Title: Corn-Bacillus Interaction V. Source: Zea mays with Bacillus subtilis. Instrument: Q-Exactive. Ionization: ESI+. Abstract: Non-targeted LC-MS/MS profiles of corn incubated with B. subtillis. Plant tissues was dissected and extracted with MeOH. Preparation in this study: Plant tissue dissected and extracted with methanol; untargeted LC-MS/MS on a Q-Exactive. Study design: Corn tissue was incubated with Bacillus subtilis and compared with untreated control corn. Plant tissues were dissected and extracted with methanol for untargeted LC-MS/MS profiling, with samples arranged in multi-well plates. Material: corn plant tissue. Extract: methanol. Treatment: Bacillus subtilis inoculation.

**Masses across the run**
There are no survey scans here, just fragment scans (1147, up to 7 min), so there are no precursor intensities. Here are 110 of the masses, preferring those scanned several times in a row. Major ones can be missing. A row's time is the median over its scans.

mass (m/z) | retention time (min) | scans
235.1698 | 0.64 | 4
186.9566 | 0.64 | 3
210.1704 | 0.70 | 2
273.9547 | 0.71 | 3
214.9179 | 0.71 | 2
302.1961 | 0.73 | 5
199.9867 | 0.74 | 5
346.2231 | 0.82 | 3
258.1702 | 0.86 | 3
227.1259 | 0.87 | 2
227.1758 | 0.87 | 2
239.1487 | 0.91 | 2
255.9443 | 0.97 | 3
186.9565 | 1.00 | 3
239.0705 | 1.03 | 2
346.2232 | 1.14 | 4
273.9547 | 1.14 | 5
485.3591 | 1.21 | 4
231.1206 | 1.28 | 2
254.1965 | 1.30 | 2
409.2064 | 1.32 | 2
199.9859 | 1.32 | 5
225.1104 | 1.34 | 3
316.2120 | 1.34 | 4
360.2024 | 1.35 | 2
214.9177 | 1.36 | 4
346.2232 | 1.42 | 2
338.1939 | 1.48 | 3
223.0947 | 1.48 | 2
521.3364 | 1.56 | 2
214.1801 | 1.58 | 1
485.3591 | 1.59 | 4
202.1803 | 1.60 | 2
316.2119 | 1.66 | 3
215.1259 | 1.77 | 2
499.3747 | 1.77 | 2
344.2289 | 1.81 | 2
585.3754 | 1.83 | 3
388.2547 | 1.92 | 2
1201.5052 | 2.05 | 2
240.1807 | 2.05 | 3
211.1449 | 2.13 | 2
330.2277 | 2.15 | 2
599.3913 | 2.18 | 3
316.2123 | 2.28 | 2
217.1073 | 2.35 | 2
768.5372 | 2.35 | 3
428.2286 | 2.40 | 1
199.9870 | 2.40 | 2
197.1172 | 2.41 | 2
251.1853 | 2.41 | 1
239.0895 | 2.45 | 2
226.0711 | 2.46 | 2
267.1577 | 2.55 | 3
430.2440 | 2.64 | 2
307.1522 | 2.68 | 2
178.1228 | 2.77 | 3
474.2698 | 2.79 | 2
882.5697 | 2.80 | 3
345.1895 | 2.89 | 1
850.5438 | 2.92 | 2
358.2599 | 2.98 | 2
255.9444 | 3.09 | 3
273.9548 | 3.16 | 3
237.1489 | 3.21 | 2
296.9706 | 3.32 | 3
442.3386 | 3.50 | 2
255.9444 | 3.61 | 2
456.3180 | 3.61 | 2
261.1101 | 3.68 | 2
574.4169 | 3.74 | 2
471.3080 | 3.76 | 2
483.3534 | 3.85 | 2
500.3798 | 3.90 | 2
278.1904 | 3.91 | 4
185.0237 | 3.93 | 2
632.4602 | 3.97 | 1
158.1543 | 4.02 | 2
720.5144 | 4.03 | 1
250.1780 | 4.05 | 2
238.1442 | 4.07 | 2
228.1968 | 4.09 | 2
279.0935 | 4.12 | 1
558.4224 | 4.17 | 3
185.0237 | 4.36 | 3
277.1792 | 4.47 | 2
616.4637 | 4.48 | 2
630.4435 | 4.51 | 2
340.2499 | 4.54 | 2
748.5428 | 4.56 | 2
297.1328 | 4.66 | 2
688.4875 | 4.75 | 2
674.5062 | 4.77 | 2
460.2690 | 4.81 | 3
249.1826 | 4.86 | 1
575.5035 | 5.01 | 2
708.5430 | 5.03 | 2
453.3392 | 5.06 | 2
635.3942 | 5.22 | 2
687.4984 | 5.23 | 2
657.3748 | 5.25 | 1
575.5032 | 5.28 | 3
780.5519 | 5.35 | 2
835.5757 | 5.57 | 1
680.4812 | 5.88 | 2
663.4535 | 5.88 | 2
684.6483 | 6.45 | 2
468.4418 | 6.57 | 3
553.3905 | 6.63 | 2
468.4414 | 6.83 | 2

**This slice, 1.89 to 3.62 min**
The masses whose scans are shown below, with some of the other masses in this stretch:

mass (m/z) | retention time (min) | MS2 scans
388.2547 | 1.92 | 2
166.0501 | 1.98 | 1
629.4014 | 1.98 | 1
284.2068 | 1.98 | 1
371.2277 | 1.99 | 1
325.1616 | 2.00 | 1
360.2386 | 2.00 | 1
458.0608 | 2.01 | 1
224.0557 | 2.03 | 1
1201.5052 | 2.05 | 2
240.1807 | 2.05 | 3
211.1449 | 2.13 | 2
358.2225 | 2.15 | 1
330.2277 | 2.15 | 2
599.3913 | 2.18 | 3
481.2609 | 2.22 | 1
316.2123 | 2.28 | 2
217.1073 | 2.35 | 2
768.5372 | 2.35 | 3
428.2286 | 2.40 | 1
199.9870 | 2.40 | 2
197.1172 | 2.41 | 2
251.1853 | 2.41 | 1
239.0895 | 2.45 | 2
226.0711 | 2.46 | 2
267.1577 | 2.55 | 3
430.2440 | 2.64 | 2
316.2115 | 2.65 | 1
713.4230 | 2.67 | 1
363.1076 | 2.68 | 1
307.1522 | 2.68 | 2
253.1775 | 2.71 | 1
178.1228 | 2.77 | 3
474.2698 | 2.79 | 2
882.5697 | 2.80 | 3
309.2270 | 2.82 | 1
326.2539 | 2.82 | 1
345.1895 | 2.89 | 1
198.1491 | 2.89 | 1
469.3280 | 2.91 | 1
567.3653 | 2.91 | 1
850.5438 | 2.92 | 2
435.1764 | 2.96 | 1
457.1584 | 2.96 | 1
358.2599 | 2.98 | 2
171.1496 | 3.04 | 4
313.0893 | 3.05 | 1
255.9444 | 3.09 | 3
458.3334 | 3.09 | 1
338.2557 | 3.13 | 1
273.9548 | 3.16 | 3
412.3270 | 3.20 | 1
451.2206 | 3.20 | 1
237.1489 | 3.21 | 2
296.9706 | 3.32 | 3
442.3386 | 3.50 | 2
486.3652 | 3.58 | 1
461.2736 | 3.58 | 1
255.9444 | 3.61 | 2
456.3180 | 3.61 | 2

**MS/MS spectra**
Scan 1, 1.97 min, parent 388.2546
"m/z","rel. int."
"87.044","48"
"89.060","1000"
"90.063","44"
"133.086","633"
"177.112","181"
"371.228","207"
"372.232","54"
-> Octaethylene glycol, OCCOCCOCCOCCOCCOCCOCCOCCO; C16H34O9, [M+NH4]+. No standard was run. Likely class: Organooxygen compounds.
Ranked candidates for C16H34O9 [M+NH4]+:
Octaethylene glycol, OCCOCCOCCOCCOCCOCCOCCOCCO 90%
something else 10%
Peaks:
87.044 = C4H7O2+
89.060 = C4H9O2+ (piece *CCOCCO)
133.086 = C6H13O3+ (piece *CCOCCOCCO)
177.112 = C8H17O4+ (piece *CCOCCOCCOCCO)
371.228 = C16H35O9+ (NH3 lost)

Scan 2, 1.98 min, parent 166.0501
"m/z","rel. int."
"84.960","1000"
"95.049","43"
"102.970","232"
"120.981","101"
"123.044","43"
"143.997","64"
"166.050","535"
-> Best ion formula, uncertain: C8H8NO3+. May be an in-source fragment. Some main peaks are unassigned, so the spectrum may be mixed.

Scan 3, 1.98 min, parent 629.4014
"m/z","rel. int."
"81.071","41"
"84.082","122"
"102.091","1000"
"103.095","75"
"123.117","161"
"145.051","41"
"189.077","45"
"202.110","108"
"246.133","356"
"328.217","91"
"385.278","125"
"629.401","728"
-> Best ion formula, uncertain: C32H57N2O10+.
Ranked candidates for C32H56N2O10 [M+H]+:
CC1(C)CC(OC(=O)CCC(=O)OCCOC(=O)CCC(=O)OC2CC(C)(C)N(CCO)C(C)(C)C2)CC(C)(C)N1CCO (in silico) 14%
something else 86%
Peaks:
81.071 = C6H9+
84.082 = C5H10N+
102.091 = C5H12NO+
123.117 = C9H15+
246.133 = C11H20NO5+
629.401 = C32H57N2O10+ precursor

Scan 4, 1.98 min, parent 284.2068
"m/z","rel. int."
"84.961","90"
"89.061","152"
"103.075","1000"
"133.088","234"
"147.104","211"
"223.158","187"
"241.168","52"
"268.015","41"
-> Best ion formula, uncertain: C12H30NO6+.
Peaks:
89.061 = C4H9O2+
103.075 = C5H11O2+

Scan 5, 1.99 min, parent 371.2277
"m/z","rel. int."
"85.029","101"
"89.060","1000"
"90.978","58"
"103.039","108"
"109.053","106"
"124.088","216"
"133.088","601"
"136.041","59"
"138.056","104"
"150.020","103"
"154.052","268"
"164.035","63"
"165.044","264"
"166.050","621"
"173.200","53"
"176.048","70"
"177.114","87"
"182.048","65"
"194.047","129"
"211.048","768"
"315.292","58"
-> Elutes with scan 1, and the two masses fit one molecule, C16H34O9, as [M+NH4]+ there and [M+H]+ here. The ion is then C16H35O9+.

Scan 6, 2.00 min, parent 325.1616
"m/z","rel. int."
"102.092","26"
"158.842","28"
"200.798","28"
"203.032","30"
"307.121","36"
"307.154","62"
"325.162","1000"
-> Best ion formula, uncertain: C15H26NaO6+. A better scan would help confirm this.

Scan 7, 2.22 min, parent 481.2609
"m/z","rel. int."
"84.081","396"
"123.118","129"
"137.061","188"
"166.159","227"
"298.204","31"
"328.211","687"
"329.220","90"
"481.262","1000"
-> Small ions: 166.159 C11H20N+, 123.118 C9H15+, 84.081 C5H10N+. Often a marker: 84.081 (lysine or pipecolate immonium); isomers are possible.

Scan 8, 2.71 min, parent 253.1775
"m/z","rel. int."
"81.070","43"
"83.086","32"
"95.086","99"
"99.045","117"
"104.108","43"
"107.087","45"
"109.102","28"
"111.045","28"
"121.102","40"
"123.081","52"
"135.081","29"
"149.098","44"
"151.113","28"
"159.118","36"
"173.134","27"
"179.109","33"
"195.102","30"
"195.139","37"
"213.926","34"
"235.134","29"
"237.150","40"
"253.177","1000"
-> Small ions: 104.108 C5H14NO+, 83.086 C6H11+. Often a marker: 104.108 (choline); isomers are possible.

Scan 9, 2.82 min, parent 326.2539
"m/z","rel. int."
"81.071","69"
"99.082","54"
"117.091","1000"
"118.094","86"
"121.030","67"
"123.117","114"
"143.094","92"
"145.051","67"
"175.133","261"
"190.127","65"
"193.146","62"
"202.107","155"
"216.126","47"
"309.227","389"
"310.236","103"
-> Likely formula C15H32O6 ([M+NH4]+, ion C15H36NO6+). Likely class: Organooxygen compounds.
Ranked candidates for C15H32O6 [M+NH4]+:
OCCCOCCCOCCCOCCCOCCCO 10%
PPG (5), CC(O)COC(C)COC(C)COC(C)COC(C)CO 6%
something else 84%
Peaks:
81.071 = C6H9+
99.082 = C6H11O+
117.091 = C6H13O2+
123.117 = C9H15+
175.133 = C9H19O3+
309.227 = C15H33O6+ (NH3 lost)

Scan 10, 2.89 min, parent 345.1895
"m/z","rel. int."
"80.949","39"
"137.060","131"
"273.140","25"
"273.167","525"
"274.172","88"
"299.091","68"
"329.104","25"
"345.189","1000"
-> Likely formula C15H30O7 ([M+Na]+, ion C15H30NaO7+).
Ranked candidates for C15H30O7 [M+Na]+:
CCCCOCCOCCOCCOCCOCCC(=O)O 48%
CC(O)COC(C)COC(C)COC(C)COCCC(=O)O 8%
something else 44%
Peaks:
137.060 = C8H9O2+
273.167 = C12H26NaO5+ (C3H4O2 lost)
345.189 = C15H30NaO7+ precursor

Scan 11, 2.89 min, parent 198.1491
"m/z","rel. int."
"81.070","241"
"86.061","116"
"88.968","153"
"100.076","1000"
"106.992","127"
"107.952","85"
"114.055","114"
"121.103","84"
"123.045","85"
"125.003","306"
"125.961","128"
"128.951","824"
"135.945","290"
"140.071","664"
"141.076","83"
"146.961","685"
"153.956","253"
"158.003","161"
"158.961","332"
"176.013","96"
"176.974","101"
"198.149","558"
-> Likely formula C11H19NO2 ([M+H]+, ion C11H20NO2+). Some main peaks are unassigned, so the spectrum may be mixed.

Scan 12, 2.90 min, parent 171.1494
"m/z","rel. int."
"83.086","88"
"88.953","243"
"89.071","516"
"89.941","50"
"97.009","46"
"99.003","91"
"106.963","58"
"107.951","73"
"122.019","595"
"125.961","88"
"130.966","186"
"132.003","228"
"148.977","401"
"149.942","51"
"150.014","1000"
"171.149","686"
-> Best ion formula, uncertain: C9H19N2O+. This spectrum alone may not be enough to confirm it. Some main peaks are unassigned, so the spectrum may be mixed.

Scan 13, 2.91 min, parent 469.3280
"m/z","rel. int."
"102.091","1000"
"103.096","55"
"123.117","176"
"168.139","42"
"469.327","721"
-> Best ion formula, uncertain: C25H45N2O6+.
Peaks:
102.091 = C5H12NO+
123.117 = C9H15+
168.139 = C10H18NO+
469.327 = C25H45N2O6+ precursor

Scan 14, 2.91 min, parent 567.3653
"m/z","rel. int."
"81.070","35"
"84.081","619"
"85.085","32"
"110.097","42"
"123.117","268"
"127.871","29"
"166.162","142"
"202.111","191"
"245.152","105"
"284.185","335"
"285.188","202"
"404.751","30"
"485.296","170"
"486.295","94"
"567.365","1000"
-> Possibly a dimer of the ion at 284.185. Small ions: 123.117 C9H15+, 110.097 C7H12N+, 84.081 C5H10N+, 81.070 C6H9+. Often a marker: 84.081 (lysine or pipecolate immonium); isomers are possible.

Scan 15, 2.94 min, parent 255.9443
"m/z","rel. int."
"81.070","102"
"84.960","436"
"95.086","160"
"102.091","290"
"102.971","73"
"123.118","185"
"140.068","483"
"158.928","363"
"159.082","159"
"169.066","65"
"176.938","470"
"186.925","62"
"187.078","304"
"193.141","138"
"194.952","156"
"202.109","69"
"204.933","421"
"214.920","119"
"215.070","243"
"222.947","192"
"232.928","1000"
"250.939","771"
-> Likely inorganic or metal-containing ion.

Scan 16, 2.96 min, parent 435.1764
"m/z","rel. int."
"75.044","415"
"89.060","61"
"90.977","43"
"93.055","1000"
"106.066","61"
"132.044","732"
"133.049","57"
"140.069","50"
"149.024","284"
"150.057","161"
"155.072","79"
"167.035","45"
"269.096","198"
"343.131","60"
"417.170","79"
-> Likely formula C21H26N2O8 ([M+H]+, ion C21H27N2O8+). Likely class: Benzene and substituted derivatives.
Ranked candidates for C21H26N2O8 [M+H]+:
O=C(Nc1ccc(Cc2ccc(NC(=O)OCC(O)CO)cc2)cc1)OCC(O)CO (in silico) 20%
O=C(Nc1ccc(Cc2ccc(NC(=O)OC(CO)CO)cc2)cc1)OC(CO)CO 3%
something else 77%
Peaks:
75.044 = C3H7O2+
89.060 = C4H9O2+
93.055 = C3H9O3+
106.066 = C7H8N+
132.044 = C8H6NO+
140.069 = C7H10NO2+
149.024 = C8H5O3+
155.072 = C8H11O3+
167.035 = C8H7O4+
343.131 = C18H19N2O5+ (C3H8O3 lost)

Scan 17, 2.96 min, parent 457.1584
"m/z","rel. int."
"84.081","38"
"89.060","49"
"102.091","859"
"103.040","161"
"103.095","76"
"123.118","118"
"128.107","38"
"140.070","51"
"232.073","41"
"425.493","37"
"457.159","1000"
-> Elutes with scan 16, and the two masses fit one molecule, C21H26N2O8, as [M+H]+ there and [M+Na]+ here. The ion is then C21H26N2NaO8+.
Peaks:
84.081 = C5H10N+
89.060 = C4H9O2+
102.091 = C5H12NO+
103.040 = C4H7O3+
128.107 = C7H14NO+
140.070 = C7H10NO2+
232.073 = C14H11NNaO+
457.159 = C21H26N2NaO8+ precursor

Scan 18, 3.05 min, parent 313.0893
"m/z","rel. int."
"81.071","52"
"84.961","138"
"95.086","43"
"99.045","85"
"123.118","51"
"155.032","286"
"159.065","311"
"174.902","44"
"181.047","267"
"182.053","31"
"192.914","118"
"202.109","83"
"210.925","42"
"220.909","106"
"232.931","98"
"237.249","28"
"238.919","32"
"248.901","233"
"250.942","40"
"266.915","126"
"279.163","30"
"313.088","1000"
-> Likely formula C12H18O8 ([M+Na]+, ion C12H18NaO8+).
Ranked candidates for C12H18O8 [M+Na]+:
COC(=O)CCC(=O)OCCOC(=O)CCC(=O)OC 17%
2,3-diacetyloxypropyl 2-acetyloxypropanoate, CC(=O)OCC(COC(=O)C(C)OC(C)=O)OC(C)=O 6%
2-(2-acetyloxypropanoyloxy)ethyl 2-acetyloxypropanoate, CC(=O)OC(C)C(=O)OCCOC(=O)C(C)OC(C)=O 6%
something else 71%
Peaks:
81.071 = C6H9+
95.086 = C7H11+
99.045 = C5H7O2+
123.118 = C9H15+ (C3H3NaO8 lost)
155.032 = C5H8NaO4+ (C7H10O4 lost)
159.065 = C7H11O4+ (C5H7NaO4 lost)
181.047 = C7H10NaO4+ (C5H8O4 lost)
313.088 = C12H18NaO8+ precursor

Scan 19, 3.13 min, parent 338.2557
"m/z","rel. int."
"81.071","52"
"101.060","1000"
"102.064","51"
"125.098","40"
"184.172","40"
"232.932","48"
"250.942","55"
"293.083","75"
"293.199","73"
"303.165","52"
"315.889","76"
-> Likely formula C16H32O6 ([M+NH4]+, ion C16H36NO6+).
Peaks:
81.071 = C6H9+
101.060 = C5H9O2+

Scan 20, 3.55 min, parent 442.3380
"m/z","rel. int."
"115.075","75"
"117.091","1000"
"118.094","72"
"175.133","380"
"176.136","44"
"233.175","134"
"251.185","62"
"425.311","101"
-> [M+NH4]+ of C21H44O8, probably PPG (7), CC(O)COC(C)COC(C)COC(C)COC(C)COC(C)COC(C)CO. Likely class: Organooxygen compounds.
Ranked candidates for C21H44O8 [M+NH4]+:
PPG (7), CC(O)COC(C)COC(C)COC(C)COC(C)COC(C)COC(C)CO 76%
CC(O)COCC(C)OCC(C)OCC(C)OCC(C)OCC(C)OCC(C)O 4%
something else 20%
Peaks:
115.075 = C6H11O2+
117.091 = C6H13O2+
175.133 = C9H19O3+
233.175 = C12H25O4+
251.185 = C12H27O5+ (C9H21NO3 lost)
425.311 = C21H45O8+ (NH3 lost)

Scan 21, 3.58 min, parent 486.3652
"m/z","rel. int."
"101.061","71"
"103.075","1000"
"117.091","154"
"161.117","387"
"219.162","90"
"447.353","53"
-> Likely formula C23H48O9 ([M+NH4]+, ion C23H52NO9+). A better scan would help confirm this.
Peaks:
101.061 = C5H9O2+
103.075 = C5H11O2+
117.091 = C6H13O2+
161.117 = C8H17O3+

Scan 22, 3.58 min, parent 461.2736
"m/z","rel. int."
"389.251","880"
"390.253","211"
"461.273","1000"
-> [M+Na]+ of C21H42O9; a weak lead is CCCCCCOCCOCCOCCOCCOCCOCCOCCC(=O)O or something close to it. Likely class: Carboxylic acids and derivatives.
Ranked candidates for C21H42O9 [M+Na]+:
CCCCCCOCCOCCOCCOCCOCCOCCOCCC(=O)O 38%
CC(O)COC(C)COC(C)COC(C)COC(C)COC(C)COCCC(=O)O 17%
CC(O)COC(C)COC(C)COC(C)COC(C)COC(C)COC(C)C(=O)O (in silico) 3%
something else 42%

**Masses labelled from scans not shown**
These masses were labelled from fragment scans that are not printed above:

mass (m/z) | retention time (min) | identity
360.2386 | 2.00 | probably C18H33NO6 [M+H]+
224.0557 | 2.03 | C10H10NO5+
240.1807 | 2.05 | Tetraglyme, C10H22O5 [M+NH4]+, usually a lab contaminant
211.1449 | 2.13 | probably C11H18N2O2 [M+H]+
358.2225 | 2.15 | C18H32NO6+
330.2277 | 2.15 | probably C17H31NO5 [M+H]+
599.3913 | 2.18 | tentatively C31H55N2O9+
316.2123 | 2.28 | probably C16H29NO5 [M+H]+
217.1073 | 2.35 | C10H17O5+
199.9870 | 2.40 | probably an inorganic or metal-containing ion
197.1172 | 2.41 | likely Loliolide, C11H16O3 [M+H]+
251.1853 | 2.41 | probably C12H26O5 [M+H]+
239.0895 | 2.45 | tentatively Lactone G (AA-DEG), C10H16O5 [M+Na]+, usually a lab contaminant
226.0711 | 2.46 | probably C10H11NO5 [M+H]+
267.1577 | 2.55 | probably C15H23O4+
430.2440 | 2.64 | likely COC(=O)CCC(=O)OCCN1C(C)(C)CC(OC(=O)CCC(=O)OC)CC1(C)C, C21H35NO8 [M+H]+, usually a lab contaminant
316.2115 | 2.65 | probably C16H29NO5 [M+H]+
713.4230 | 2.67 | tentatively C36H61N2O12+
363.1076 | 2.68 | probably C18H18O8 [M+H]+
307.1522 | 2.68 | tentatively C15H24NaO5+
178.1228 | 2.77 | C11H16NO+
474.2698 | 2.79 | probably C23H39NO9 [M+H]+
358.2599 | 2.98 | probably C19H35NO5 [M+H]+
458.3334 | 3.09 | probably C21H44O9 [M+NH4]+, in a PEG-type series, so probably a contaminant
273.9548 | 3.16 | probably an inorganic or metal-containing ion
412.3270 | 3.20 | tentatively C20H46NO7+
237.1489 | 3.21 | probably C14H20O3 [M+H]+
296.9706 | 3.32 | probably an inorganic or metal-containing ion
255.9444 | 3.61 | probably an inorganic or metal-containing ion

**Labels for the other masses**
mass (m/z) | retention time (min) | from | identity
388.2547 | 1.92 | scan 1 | Octaethylene glycol, C16H34O9 [M+NH4]+, usually a lab contaminant
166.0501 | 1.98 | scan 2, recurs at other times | tentatively C8H8NO3+ (the spectrum may be mixed) (perhaps background, or a peak's tail)
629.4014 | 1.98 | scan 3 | tentatively C32H57N2O10+
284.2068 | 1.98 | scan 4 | tentatively C12H30NO6+
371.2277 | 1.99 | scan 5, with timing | probably [M+H]+ of the molecule that gives 388.2547 (Octaethylene glycol), usually a lab contaminant
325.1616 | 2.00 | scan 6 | tentatively C15H26NaO6+
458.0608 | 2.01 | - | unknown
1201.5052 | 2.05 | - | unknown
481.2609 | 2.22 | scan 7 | unknown
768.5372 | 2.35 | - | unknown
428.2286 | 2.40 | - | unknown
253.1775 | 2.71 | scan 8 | unknown
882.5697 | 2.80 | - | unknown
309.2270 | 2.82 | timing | probably [M+H]+ of the molecule that gives 326.2539 (C15H32O6)
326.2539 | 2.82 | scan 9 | probably C15H32O6 [M+NH4]+
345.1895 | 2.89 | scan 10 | probably C15H30O7 [M+Na]+
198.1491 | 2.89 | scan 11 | probably C11H19NO2 [M+H]+ (the spectrum may be mixed)
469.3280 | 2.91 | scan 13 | tentatively C25H45N2O6+
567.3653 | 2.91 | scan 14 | unknown
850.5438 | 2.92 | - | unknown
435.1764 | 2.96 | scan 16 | probably C21H26N2O8 [M+H]+
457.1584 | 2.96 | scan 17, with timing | probably [M+Na]+ of the molecule that gives 435.1764 (C21H26N2O8)
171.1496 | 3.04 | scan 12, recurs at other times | tentatively C9H19N2O+ (the spectrum may be mixed) (perhaps background, or a peak's tail)
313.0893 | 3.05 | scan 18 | probably C12H18O8 [M+Na]+
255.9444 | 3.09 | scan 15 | probably an inorganic or metal-containing ion
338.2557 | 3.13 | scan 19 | probably C16H32O6 [M+NH4]+
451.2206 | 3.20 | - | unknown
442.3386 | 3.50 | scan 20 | likely PPG (7), C21H44O8 [M+NH4]+, usually a lab contaminant
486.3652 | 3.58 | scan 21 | probably C23H48O9 [M+NH4]+
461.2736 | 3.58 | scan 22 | tentatively CCCCCCOCCOCCOCCOCCOCCOCCOCCC(=O)O or an isomer, C21H42O9 [M+Na]+, usually a lab contaminant
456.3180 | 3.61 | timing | probably [M+NH4]+ of the molecule that gives 461.2736 (tentatively CCCCCCOCCOCCOCCOCCOCCOCCOCCC(=O)O or an isomer), usually a lab contaminant

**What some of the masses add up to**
- At 1.92 min, 2 masses probably come from one molecule, Octaethylene glycol (C16H34O9), usually a lab contaminant: 388.2547 [M+NH4]+ and 371.2277 [M+H]+.
- At 2.82 min, 2 masses probably come from one molecule, C15H32O6: 326.2539 [M+NH4]+ and 309.2270 [M+H]+.
- At 2.96 min, 2 masses probably come from one molecule, C21H26N2O8: 435.1764 [M+H]+ and 457.1584 [M+Na]+.
- At 3.58 min, 2 masses probably come from one molecule, tentatively CCCCCCOCCOCCOCCOCCOCCOCCOCCC(=O)O or an isomer (C21H42O9), usually a lab contaminant: 461.2736 [M+Na]+ and 456.3180 [M+NH4]+.